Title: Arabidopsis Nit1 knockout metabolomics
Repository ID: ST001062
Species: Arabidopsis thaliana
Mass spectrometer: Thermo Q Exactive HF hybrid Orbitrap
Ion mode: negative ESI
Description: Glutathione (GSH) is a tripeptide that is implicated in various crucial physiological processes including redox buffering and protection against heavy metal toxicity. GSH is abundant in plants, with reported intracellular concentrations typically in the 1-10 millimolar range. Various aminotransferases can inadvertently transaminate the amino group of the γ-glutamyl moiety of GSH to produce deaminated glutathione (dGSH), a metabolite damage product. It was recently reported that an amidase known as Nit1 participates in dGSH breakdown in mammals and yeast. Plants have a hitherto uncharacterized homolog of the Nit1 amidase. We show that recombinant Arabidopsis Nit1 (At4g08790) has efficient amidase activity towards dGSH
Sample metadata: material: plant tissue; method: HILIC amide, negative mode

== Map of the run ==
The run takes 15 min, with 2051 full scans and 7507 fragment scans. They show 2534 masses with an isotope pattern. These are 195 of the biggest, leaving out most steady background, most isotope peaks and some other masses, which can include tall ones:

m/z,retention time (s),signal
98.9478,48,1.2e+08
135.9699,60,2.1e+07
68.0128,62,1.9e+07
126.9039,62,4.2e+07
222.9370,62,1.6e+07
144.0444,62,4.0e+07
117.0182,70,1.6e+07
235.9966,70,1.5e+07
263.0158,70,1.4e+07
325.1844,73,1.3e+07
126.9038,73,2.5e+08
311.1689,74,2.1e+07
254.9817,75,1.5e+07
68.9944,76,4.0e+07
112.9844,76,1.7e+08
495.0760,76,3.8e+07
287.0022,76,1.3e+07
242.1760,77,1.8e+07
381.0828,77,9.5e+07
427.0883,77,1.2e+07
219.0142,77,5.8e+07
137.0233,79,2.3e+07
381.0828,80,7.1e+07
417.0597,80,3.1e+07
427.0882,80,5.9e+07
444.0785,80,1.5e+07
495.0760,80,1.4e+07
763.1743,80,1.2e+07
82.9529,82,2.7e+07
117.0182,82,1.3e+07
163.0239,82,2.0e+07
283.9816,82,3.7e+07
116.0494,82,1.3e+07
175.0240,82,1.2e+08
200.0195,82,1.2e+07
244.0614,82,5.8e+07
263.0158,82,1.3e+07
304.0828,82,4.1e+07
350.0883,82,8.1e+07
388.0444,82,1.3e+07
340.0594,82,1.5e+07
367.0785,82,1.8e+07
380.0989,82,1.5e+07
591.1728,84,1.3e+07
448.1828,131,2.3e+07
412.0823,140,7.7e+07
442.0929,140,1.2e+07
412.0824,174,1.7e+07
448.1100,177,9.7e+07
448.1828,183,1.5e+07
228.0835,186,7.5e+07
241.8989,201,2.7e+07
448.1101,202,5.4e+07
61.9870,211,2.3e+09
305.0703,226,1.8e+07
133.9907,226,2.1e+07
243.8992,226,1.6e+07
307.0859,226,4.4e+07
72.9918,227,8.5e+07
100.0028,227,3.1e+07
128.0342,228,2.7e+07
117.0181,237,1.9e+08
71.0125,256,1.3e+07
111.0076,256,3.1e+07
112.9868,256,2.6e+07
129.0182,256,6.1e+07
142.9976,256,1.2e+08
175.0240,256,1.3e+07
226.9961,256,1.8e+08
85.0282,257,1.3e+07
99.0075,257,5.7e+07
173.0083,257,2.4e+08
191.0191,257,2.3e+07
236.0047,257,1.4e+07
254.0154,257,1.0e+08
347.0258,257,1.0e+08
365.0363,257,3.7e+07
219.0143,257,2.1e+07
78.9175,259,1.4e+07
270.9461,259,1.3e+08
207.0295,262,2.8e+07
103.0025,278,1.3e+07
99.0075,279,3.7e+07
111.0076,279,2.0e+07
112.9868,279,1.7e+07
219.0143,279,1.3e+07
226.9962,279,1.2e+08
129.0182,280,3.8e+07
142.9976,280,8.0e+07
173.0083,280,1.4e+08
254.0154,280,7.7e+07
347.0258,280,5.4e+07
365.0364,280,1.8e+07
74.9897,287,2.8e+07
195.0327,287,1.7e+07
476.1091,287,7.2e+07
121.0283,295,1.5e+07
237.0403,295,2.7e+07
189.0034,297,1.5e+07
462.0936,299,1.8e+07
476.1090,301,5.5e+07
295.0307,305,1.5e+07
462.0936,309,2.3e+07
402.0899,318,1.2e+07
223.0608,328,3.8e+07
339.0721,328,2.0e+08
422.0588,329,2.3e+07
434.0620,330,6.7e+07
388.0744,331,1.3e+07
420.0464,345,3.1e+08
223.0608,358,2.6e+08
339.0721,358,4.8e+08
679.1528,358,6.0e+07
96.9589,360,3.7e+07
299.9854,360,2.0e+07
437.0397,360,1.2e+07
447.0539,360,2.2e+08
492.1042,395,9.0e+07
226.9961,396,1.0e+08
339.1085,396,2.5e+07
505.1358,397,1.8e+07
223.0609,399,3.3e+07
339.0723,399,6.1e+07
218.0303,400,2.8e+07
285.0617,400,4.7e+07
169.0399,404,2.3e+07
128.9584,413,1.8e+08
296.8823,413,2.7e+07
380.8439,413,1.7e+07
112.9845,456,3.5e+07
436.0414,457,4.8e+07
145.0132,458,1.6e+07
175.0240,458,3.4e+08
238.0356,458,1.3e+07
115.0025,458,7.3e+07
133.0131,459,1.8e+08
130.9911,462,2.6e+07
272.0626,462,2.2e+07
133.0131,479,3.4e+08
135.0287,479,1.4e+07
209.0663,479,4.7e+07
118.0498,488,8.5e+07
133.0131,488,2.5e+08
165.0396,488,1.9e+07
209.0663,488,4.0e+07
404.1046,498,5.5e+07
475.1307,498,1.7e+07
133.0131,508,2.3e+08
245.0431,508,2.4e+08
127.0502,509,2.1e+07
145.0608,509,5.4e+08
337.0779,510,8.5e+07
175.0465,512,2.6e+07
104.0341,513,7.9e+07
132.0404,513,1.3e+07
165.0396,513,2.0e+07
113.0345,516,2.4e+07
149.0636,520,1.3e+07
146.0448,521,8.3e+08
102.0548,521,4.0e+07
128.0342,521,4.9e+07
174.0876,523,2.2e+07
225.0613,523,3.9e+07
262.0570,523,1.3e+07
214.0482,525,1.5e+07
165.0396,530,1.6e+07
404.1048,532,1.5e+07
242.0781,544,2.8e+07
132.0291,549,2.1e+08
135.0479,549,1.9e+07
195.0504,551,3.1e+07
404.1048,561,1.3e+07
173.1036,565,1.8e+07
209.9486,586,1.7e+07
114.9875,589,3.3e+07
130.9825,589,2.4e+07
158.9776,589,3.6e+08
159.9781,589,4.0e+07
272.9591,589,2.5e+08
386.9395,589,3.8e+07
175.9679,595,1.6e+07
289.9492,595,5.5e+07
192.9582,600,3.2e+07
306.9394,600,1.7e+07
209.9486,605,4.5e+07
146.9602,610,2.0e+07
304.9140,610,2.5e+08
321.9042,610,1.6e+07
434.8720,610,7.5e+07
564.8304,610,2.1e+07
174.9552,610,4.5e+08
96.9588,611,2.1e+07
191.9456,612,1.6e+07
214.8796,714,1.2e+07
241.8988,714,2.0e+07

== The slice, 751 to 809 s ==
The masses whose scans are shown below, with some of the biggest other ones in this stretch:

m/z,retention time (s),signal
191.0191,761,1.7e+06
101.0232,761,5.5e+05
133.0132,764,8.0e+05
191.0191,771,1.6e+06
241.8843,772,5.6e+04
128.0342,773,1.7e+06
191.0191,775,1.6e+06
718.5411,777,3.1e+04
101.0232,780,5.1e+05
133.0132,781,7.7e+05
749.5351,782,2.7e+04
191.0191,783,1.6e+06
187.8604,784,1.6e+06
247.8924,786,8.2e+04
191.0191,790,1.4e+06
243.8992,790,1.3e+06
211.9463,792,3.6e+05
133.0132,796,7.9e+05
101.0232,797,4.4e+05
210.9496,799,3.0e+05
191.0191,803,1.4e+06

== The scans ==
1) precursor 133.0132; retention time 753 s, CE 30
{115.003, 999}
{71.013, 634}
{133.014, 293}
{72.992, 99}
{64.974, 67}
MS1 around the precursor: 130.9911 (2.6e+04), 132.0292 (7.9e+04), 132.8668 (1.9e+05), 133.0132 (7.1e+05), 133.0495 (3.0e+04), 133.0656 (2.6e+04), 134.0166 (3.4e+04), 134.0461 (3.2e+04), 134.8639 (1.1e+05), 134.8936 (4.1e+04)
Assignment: Composition C4H5O5-; not identified further. Confidence 0.92.
Peaks: 71.013: C3H3O2- (loss of CH2O3) | 72.992: C2HO3- (loss of C2H4O2) | 115.003: C4H3O4- (loss of H2O) | 133.014: precursor

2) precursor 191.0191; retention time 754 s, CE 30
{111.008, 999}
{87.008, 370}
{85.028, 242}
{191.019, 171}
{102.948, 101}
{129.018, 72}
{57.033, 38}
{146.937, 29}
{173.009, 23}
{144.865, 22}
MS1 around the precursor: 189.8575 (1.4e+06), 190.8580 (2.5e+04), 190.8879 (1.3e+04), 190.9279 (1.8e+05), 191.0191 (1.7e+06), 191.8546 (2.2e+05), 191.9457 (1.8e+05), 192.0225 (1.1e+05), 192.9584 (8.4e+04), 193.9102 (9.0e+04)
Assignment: C6H8O7, seen as [M-H]-. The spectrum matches Citric acid, C(=O)(O)CC(O)(CC(=O)O)C(=O)O (MSI level 2). Class: Organic acids and derivatives > Carboxylic acids and derivatives.
Peaks: 57.033: C3H5O- | 85.028: C4H5O2- | 87.008: C3H3O3- | 111.008: C5H3O3- (loss of CH4O4) | 129.018: C5H5O4- (loss of CH2O3) | 173.009: C6H5O6- (loss of H2O) | 191.019: precursor

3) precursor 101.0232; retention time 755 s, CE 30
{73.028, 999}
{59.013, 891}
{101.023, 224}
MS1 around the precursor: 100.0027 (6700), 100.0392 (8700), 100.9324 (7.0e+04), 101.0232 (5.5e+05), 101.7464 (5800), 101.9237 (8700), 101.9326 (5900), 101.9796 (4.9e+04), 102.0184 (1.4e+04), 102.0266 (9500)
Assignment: Composition C4H5O3-; not identified further. Confidence 0.91.
Peaks: 59.013: C2H3O2- (loss of C2H2O) | 73.028: C3H5O2- (loss of CO) | 101.023: precursor

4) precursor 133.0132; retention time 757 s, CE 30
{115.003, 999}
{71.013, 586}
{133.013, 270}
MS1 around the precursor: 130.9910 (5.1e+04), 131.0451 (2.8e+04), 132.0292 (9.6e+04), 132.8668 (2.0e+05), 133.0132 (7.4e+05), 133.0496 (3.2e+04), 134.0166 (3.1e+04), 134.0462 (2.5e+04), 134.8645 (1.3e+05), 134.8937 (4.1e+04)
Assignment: Composition C4H5O5-; not identified further. Confidence 0.92.
Peaks: 71.013: C3H3O2- (loss of CH2O3) | 115.003: C4H3O4- (loss of H2O) | 133.013: precursor

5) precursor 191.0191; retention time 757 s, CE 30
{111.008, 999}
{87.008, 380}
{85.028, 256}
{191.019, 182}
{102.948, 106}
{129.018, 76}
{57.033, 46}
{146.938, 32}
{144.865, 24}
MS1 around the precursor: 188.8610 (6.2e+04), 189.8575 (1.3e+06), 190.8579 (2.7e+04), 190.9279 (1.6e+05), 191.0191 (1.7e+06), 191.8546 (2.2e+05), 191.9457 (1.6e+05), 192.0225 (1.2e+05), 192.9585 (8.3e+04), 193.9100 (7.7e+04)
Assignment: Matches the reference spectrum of Citric acid. Formula C6H8O7, ion [M-H]-, structure O=C(O)CC(O)(CC(=O)O)C(=O)O.
Peaks: 57.033: C3H5O- | 85.028: C4H5O2- | 87.008: C3H3O3- | 111.008: C5H3O3- (loss of CH4O4) | 129.018: C5H5O4- (loss of CH2O3) | 191.019: precursor

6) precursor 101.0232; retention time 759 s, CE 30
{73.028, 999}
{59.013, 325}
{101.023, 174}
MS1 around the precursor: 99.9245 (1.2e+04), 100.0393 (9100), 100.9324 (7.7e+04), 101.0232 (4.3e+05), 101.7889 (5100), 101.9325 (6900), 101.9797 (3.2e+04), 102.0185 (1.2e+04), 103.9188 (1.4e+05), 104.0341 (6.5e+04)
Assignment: Composition C4H5O3-; not identified further. Confidence 0.91.
Peaks: 59.013: C2H3O2- (loss of C2H2O) | 73.028: C3H5O2- (loss of CO) | 101.023: precursor

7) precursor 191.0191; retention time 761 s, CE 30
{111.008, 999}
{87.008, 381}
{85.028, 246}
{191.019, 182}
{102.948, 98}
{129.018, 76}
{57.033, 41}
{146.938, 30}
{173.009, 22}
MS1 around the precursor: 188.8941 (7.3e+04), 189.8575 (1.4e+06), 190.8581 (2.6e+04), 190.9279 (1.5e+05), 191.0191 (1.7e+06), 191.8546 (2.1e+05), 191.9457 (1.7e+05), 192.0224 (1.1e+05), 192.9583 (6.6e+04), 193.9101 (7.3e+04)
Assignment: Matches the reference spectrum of Citric acid. Formula C6H8O7, ion [M-H]-, structure O=C(O)CC(O)(CC(=O)O)C(=O)O. No standard was run, so an isomer is possible. Belongs to Organic acids and derivatives > Carboxylic acids and derivatives.
Peaks: 57.033: C3H5O- | 85.028: C4H5O2- | 87.008: C3H3O3- | 111.008: C5H3O3- (loss of CH4O4) | 129.018: C5H5O4- (loss of CH2O3) | 173.009: C6H5O6- (loss of H2O) | 191.019: precursor

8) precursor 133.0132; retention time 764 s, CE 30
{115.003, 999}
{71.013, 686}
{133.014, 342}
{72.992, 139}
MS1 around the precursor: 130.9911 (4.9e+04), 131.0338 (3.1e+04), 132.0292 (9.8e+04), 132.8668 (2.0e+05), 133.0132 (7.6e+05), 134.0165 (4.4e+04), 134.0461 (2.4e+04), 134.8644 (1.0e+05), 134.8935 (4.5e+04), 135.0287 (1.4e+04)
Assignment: Composition C4H5O5-; not identified further. Confidence 0.92.
Peaks: 71.013: C3H3O2- (loss of CH2O3) | 72.992: C2HO3- (loss of C2H4O2) | 115.003: C4H3O4- (loss of H2O) | 133.014: precursor

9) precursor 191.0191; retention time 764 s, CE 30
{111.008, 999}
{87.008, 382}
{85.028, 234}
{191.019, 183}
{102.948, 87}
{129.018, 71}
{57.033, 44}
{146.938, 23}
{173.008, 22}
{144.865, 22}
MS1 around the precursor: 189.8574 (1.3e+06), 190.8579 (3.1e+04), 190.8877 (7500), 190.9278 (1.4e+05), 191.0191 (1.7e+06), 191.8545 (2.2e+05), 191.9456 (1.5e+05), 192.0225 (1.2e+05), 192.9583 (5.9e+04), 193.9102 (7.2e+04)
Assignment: C6H8O7, seen as [M-H]-. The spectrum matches Citric acid, O=C(O)CC(O)(CC(=O)O)C(=O)O (MSI level 2). Belongs to Organic acids and derivatives > Carboxylic acids and derivatives.
Peaks: 57.033: C3H5O- | 85.028: C4H5O2- | 87.008: C3H3O3- | 111.008: C5H3O3- (loss of CH4O4) | 129.018: C5H5O4- (loss of CH2O3) | 173.008: C6H5O6- (loss of H2O) | 191.019: precursor

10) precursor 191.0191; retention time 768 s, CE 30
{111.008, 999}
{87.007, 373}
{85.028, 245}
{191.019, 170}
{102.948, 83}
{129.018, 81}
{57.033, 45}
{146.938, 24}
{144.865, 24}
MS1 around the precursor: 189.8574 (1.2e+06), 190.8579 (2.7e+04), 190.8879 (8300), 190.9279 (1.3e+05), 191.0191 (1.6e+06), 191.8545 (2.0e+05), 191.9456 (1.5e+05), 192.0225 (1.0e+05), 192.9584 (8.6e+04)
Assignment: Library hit: Citric acid; C6H8O7; [M-H]-; O=C(O)CC(O)(CC(=O)O)C(=O)O. Isomers are not excluded.
Peaks: 57.033: C3H5O- | 85.028: C4H5O2- | 87.007: C3H3O3- | 111.008: C5H3O3- (loss of CH4O4) | 129.018: C5H5O4- (loss of CH2O3) | 191.019: precursor

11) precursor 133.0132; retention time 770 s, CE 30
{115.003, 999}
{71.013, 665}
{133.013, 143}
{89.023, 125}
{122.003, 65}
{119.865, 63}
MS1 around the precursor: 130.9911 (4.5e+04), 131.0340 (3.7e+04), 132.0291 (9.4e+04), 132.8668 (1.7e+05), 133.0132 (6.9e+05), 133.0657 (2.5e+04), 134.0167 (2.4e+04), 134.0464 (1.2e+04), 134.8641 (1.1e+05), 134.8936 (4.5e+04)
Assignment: Composition C4H5O5-; not identified further. Confidence 0.92.
Peaks: 71.013: C3H3O2- (loss of CH2O3) | 89.023: C3H5O3- (loss of CO2) | 115.003: C4H3O4- (loss of H2O) | 133.013: precursor

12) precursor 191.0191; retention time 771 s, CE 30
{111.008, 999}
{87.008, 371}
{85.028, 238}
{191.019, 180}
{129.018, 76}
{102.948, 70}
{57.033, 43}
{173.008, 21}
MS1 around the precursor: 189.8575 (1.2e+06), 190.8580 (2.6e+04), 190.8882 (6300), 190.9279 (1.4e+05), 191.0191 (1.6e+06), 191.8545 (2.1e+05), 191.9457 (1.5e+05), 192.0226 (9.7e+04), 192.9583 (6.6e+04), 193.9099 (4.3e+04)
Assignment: [M-H]- of Citric acid (C6H8O7); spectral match. O=C(O)CC(O)(CC(=O)O)C(=O)O. Class: Carboxylic acids and derivatives.
Peaks: 57.033: C3H5O- | 85.028: C4H5O2- | 87.008: C3H3O3- | 111.008: C5H3O3- (loss of CH4O4) | 129.018: C5H5O4- (loss of CH2O3) | 173.008: C6H5O6- (loss of H2O) | 191.019: precursor

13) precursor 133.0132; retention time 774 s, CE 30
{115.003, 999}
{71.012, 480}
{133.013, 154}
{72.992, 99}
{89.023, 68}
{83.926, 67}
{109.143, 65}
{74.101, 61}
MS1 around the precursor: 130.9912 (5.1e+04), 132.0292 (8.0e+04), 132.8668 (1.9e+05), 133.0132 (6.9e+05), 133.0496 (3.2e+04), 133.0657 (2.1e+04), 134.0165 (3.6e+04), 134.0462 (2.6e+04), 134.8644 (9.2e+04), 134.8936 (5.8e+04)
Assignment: Composition C4H5O5-; not identified further. Confidence 0.92.
Peaks: 71.012: C3H3O2- (loss of CH2O3) | 72.992: C2HO3- (loss of C2H4O2) | 89.023: C3H5O3- (loss of CO2) | 115.003: C4H3O4- (loss of H2O) | 133.013: precursor

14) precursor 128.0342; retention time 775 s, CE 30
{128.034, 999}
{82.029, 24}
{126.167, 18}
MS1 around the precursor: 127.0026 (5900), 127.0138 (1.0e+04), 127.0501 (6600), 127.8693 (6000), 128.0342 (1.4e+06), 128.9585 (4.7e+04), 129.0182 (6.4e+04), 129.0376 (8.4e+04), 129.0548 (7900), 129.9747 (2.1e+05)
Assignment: Composition C5H6NO3-; not identified further. Confidence 0.92.
Peaks: 82.029: C4H4NO- (loss of CH2O2) | 128.034: precursor

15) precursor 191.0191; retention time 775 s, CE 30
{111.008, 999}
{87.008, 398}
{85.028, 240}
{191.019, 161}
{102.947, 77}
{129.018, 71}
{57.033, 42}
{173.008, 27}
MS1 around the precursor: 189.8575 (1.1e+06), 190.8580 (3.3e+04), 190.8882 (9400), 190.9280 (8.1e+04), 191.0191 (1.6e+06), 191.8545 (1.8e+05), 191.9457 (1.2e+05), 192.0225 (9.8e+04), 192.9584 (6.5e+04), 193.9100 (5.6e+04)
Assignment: C6H8O7, seen as [M-H]-. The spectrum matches Citric acid, O=C(O)CC(O)(CC(=O)O)C(=O)O (MSI level 2).
Peaks: 57.033: C3H5O- | 85.028: C4H5O2- | 87.008: C3H3O3- | 111.008: C5H3O3- (loss of CH4O4) | 129.018: C5H5O4- (loss of CH2O3) | 173.008: C6H5O6- (loss of H2O) | 191.019: precursor

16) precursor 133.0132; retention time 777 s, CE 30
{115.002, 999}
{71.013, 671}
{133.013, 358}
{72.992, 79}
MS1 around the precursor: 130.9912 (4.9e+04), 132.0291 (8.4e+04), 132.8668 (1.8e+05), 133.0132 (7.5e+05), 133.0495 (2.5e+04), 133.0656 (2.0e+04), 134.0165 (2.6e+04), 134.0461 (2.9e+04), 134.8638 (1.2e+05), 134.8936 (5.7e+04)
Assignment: Composition C4H5O5-; not identified further. Confidence 0.92.
Peaks: 71.013: C3H3O2- (loss of CH2O3) | 72.992: C2HO3- (loss of C2H4O2) | 115.002: C4H3O4- (loss of H2O) | 133.013: precursor

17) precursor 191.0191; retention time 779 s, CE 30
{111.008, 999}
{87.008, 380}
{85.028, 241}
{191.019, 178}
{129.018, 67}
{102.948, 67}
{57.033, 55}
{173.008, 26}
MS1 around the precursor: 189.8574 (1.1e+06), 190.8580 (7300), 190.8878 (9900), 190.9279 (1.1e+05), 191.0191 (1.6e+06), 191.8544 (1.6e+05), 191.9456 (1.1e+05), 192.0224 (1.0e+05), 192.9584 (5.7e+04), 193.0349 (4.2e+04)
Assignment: Putatively Citric acid (C6H8O7, [M-H]-): O=C(O)CC(O)(CC(=O)O)C(=O)O Regioisomers cannot be ruled out by MS2. (Organic acids and derivatives / Carboxylic acids and derivatives).
Peaks: 57.033: C3H5O- | 85.028: C4H5O2- | 87.008: C3H3O3- | 111.008: C5H3O3- (loss of CH4O4) | 129.018: C5H5O4- (loss of CH2O3) | 173.008: C6H5O6- (loss of H2O) | 191.019: precursor

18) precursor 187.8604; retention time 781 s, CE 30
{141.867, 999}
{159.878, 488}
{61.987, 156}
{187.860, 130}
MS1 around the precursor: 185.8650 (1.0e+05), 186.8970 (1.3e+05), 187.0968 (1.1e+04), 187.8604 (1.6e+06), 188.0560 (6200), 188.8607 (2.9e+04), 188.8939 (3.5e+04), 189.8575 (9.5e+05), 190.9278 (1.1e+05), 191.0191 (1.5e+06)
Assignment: Likely inorganic or metal-containing ion. Confidence 0.80.

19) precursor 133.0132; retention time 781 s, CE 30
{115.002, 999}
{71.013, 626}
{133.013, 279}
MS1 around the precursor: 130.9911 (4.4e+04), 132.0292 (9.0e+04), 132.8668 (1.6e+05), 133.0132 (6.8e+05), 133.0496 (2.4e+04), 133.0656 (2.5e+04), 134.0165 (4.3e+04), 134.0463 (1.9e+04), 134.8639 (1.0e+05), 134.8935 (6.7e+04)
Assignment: Composition C4H5O5-; not identified further. Confidence 0.92.
Peaks: 71.013: C3H3O2- (loss of CH2O3) | 115.002: C4H3O4- (loss of H2O) | 133.013: precursor

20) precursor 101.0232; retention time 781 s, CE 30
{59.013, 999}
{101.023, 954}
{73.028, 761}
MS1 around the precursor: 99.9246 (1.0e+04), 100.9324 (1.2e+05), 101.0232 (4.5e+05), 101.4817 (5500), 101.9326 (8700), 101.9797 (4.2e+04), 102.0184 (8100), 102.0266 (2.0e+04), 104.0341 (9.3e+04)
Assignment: Composition C4H5O3-; not identified further. Confidence 0.91.
Peaks: 59.013: C2H3O2- (loss of C2H2O) | 73.028: C3H5O2- (loss of CO) | 101.023: precursor

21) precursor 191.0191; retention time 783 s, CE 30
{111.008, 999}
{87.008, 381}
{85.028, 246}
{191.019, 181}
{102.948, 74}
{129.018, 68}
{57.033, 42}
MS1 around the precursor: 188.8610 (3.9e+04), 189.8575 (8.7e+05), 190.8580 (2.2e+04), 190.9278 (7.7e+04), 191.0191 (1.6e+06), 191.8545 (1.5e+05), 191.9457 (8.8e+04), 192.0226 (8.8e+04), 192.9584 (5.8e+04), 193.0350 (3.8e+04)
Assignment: [M-H]- of Citric acid (C6H8O7); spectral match. O=C(O)CC(O)(CC(=O)O)C(=O)O Regioisomers cannot be ruled out by MS2.
Peaks: 57.033: C3H5O- | 85.028: C4H5O2- | 87.008: C3H3O3- | 111.008: C5H3O3- (loss of CH4O4) | 129.018: C5H5O4- (loss of CH2O3) | 191.019: precursor

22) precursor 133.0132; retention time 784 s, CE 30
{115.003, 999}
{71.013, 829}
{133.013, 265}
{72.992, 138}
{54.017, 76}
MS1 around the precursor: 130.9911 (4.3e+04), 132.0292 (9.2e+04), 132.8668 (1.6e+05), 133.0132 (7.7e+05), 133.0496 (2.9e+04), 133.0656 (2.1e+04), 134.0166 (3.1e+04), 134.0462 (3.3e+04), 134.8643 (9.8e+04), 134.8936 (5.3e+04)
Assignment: Composition C4H5O5-; not identified further. Confidence 0.92.
Peaks: 71.013: C3H3O2- (loss of CH2O3) | 72.992: C2HO3- (loss of C2H4O2) | 115.003: C4H3O4- (loss of H2O) | 133.013: precursor

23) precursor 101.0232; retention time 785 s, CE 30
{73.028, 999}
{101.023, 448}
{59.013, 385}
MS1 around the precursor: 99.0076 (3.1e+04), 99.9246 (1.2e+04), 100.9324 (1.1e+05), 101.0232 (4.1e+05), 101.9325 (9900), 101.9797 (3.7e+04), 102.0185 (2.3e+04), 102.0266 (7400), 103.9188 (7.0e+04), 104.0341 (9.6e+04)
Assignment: Composition C4H5O3-; not identified further. Confidence 0.91.
Peaks: 59.013: C2H3O2- (loss of C2H2O) | 73.028: C3H5O2- (loss of CO) | 101.023: precursor

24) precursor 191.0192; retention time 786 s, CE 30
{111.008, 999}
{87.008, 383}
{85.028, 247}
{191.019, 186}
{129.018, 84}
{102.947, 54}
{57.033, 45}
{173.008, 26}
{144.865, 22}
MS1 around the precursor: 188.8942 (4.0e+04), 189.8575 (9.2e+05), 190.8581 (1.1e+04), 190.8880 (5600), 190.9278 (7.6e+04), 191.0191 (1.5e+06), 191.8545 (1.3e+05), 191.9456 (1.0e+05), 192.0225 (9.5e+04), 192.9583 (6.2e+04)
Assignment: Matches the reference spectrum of Citric acid. Formula C6H8O7, ion [M-H]-, structure O=C(O)CC(O)(CC(=O)O)C(=O)O.
Peaks: 57.033: C3H5O- | 85.028: C4H5O2- | 87.008: C3H3O3- | 111.008: C5H3O3- (loss of CH4O4) | 129.018: C5H5O4- (loss of CH2O3) | 173.008: C6H5O6- (loss of H2O) | 191.019: precursor

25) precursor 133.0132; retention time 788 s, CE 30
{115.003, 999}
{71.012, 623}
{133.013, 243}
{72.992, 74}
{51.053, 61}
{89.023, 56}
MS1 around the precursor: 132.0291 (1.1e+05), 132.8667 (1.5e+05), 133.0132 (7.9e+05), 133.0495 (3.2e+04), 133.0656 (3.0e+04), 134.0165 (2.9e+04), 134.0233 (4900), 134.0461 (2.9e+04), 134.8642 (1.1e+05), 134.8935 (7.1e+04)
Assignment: Composition C4H5O5-; not identified further. Confidence 0.92.
Peaks: 71.012: C3H3O2- (loss of CH2O3) | 72.992: C2HO3- (loss of C2H4O2) | 89.023: C3H5O3- (loss of CO2) | 115.003: C4H3O4- (loss of H2O) | 133.013: precursor

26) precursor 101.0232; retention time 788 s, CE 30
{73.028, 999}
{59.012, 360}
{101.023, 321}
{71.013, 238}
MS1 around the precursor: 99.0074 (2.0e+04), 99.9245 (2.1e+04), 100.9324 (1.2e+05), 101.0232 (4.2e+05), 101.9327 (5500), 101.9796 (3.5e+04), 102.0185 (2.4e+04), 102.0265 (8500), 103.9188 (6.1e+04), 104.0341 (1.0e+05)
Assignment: Composition C4H5O3-; not identified further. Confidence 0.91.
Peaks: 59.012: C2H3O2- (loss of C2H2O) | 71.013: C3H3O2- (loss of CH2O) | 73.028: C3H5O2- (loss of CO) | 101.023: precursor

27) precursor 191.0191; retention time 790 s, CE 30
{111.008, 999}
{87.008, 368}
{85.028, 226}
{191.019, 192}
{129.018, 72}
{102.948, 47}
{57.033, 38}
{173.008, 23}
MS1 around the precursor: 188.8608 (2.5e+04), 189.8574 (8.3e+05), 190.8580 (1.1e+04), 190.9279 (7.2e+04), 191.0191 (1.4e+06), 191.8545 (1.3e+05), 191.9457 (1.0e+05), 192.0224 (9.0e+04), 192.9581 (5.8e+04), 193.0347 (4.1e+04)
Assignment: Neutral formula C6H8O7 ([M-H]-); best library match Citric acid, SMILES O=C(O)CC(O)(CC(=O)O)C(=O)O. (Organic acids and derivatives / Carboxylic acids and derivatives).
Peaks: 57.033: C3H5O- | 85.028: C4H5O2- | 87.008: C3H3O3- | 111.008: C5H3O3- (loss of CH4O4) | 129.018: C5H5O4- (loss of CH2O3) | 173.008: C6H5O6- (loss of H2O) | 191.019: precursor

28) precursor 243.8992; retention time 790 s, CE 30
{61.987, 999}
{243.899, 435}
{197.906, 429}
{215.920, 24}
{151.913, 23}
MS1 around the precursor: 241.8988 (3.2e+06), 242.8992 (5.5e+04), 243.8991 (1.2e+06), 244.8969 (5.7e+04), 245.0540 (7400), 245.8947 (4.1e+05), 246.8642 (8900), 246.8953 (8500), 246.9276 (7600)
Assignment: Likely inorganic or metal-containing ion. This scan alone may not settle the call. Confidence 0.78.

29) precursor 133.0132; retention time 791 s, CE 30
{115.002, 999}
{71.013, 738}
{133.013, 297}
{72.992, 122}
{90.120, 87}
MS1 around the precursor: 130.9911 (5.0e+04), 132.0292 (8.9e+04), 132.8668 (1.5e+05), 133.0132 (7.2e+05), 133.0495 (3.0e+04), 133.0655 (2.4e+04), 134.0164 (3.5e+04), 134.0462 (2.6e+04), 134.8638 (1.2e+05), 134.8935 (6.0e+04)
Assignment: Composition C4H5O5-; not identified further. Confidence 0.92.
Peaks: 71.013: C3H3O2- (loss of CH2O3) | 72.992: C2HO3- (loss of C2H4O2) | 115.002: C4H3O4- (loss of H2O) | 133.013: precursor

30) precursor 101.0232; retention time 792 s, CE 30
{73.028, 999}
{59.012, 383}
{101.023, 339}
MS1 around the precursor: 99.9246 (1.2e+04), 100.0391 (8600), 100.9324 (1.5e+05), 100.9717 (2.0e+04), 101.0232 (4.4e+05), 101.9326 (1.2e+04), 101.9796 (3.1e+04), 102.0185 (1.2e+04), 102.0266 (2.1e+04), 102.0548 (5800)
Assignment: Composition C4H5O3-; not identified further. Confidence 0.91.
Peaks: 59.012: C2H3O2- (loss of C2H2O) | 73.028: C3H5O2- (loss of CO) | 101.023: precursor

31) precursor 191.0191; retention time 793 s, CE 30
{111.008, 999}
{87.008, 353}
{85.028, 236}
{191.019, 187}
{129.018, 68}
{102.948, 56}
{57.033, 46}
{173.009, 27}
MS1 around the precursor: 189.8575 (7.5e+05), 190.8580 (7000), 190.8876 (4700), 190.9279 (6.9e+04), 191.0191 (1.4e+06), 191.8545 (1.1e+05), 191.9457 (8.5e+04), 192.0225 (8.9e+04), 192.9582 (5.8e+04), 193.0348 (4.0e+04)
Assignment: C6H8O7, seen as [M-H]-. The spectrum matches Citric acid, O=C(O)CC(O)(CC(=O)O)C(=O)O (MSI level 2). No standard was run, so an isomer is possible.
Peaks: 57.033: C3H5O- | 85.028: C4H5O2- | 87.008: C3H3O3- | 111.008: C5H3O3- (loss of CH4O4) | 129.018: C5H5O4- (loss of CH2O3) | 173.009: C6H5O6- (loss of H2O) | 191.019: precursor

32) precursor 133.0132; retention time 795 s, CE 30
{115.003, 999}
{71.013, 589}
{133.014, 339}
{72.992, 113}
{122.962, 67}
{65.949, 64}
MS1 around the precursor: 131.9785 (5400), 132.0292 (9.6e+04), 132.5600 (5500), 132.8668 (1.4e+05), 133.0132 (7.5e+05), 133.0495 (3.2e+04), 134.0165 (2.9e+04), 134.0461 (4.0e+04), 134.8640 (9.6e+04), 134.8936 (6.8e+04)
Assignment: Composition C4H5O5-; not identified further. Confidence 0.92.
Peaks: 71.013: C3H3O2- (loss of CH2O3) | 72.992: C2HO3- (loss of C2H4O2) | 115.003: C4H3O4- (loss of H2O) | 133.014: precursor

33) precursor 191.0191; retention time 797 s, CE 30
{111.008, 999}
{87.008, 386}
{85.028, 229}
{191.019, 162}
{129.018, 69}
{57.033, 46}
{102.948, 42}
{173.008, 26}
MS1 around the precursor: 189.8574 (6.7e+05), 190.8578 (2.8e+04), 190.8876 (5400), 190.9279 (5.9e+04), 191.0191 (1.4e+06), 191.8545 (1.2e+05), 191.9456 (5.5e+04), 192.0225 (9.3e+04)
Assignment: Level 2: Citric acid | C6H8O7 | [M-H]- | C(=O)(O)CC(O)(CC(=O)O)C(=O)O Stereochemistry is not determined.
Peaks: 57.033: C3H5O- | 85.028: C4H5O2- | 87.008: C3H3O3- | 111.008: C5H3O3- (loss of CH4O4) | 129.018: C5H5O4- (loss of CH2O3) | 173.008: C6H5O6- (loss of H2O) | 191.019: precursor

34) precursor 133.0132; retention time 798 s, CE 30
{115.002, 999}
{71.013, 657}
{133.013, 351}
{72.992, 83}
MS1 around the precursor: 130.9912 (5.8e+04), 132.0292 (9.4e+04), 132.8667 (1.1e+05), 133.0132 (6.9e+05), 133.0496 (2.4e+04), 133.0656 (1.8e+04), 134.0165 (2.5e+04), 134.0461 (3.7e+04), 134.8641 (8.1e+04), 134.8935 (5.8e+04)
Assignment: Composition C4H5O5-; not identified further. Confidence 0.92.
Peaks: 71.013: C3H3O2- (loss of CH2O3) | 72.992: C2HO3- (loss of C2H4O2) | 115.002: C4H3O4- (loss of H2O) | 133.013: precursor

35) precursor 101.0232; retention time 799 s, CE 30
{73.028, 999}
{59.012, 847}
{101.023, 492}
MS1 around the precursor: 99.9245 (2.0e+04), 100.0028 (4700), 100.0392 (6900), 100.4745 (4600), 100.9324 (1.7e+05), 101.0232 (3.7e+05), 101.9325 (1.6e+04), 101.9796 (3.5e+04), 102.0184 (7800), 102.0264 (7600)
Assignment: Composition C4H5O3-; not identified further. Confidence 0.91.
Peaks: 59.012: C2H3O2- (loss of C2H2O) | 73.028: C3H5O2- (loss of CO) | 101.023: precursor

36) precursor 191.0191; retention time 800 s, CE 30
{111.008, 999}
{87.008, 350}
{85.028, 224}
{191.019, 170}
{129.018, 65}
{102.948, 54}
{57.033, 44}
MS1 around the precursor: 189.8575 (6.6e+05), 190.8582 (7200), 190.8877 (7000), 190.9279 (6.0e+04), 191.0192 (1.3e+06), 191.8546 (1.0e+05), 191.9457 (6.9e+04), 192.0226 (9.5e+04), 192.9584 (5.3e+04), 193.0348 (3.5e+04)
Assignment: Level 2: Citric acid | C6H8O7 | [M-H]- | O=C(O)CC(O)(CC(=O)O)C(=O)O A positional isomer or stereoisomer could give the same spectrum. Compound class: Carboxylic acids and derivatives.
Peaks: 57.033: C3H5O- | 85.028: C4H5O2- | 87.008: C3H3O3- | 111.008: C5H3O3- (loss of CH4O4) | 129.018: C5H5O4- (loss of CH2O3) | 191.019: precursor

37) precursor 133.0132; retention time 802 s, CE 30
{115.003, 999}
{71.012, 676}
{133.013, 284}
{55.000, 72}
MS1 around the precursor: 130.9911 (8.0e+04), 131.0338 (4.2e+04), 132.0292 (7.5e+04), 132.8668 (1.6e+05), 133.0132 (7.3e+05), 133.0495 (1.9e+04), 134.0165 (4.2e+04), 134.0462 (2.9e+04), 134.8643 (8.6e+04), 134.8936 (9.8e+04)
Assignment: Composition C4H5O5-; not identified further. Confidence 0.92.
Peaks: 71.012: C3H3O2- (loss of CH2O3) | 115.003: C4H3O4- (loss of H2O) | 133.013: precursor

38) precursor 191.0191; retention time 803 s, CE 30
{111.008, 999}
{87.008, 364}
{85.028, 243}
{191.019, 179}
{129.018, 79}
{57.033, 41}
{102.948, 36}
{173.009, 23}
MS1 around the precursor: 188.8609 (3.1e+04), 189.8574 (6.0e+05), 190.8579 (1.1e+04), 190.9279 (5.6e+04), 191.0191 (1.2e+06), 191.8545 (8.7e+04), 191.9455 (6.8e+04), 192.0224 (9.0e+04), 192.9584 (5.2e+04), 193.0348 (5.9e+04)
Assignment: [M-H]-, C6H8O7, O=C(O)CC(O)(CC(=O)O)C(=O)O, Citric acid [level 2]. Class: Organic acids and derivatives / Carboxylic acids and derivatives.
Peaks: 57.033: C3H5O- | 85.028: C4H5O2- | 87.008: C3H3O3- | 111.008: C5H3O3- (loss of CH4O4) | 129.018: C5H5O4- (loss of CH2O3) | 173.009: C6H5O6- (loss of H2O) | 191.019: precursor

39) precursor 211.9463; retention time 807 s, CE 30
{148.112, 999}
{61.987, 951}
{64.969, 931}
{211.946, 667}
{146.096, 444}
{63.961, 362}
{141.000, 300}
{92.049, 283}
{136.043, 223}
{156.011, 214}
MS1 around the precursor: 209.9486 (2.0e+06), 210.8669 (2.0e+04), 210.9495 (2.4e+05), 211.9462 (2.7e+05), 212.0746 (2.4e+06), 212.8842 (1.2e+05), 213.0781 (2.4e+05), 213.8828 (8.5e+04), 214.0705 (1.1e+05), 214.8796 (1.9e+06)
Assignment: Unknown. The spectrum may be mixed.

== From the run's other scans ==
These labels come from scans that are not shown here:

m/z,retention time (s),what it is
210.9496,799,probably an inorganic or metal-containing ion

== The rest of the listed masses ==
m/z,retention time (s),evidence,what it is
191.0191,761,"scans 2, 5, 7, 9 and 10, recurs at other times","putatively Citric acid, C6H8O7 [M-H]- (perhaps background, or a peak's tail)"
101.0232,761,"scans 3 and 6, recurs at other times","C4H5O3- (perhaps background, or a peak's tail)"
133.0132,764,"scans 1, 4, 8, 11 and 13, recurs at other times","C4H5O5- (perhaps background, or a peak's tail)"
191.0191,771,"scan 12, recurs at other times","putatively Citric acid, C6H8O7 [M-H]- (perhaps background, or a peak's tail)"
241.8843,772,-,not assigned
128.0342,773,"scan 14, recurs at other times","C5H6NO3- (perhaps background, or a peak's tail)"
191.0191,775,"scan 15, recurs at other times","putatively Citric acid, C6H8O7 [M-H]- (perhaps background, or a peak's tail)"
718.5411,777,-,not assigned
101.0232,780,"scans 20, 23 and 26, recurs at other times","C4H5O3- (perhaps background, or a peak's tail)"
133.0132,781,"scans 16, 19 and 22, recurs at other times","C4H5O5- (perhaps background, or a peak's tail)"
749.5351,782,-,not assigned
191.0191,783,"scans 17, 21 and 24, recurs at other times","putatively Citric acid, C6H8O7 [M-H]- (perhaps background, or a peak's tail)"
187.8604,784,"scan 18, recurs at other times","probably an inorganic or metal-containing ion (perhaps background, or a peak's tail)"
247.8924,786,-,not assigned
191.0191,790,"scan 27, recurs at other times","putatively Citric acid, C6H8O7 [M-H]- (perhaps background, or a peak's tail)"
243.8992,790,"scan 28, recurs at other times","probably an inorganic or metal-containing ion (perhaps background, or a peak's tail)"
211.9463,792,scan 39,not assigned
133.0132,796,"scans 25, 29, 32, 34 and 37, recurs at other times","C4H5O5- (perhaps background, or a peak's tail)"
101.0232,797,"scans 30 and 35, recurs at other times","C4H5O3- (perhaps background, or a peak's tail)"
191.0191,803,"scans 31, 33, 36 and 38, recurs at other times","putatively Citric acid, C6H8O7 [M-H]- (perhaps background, or a peak's tail)"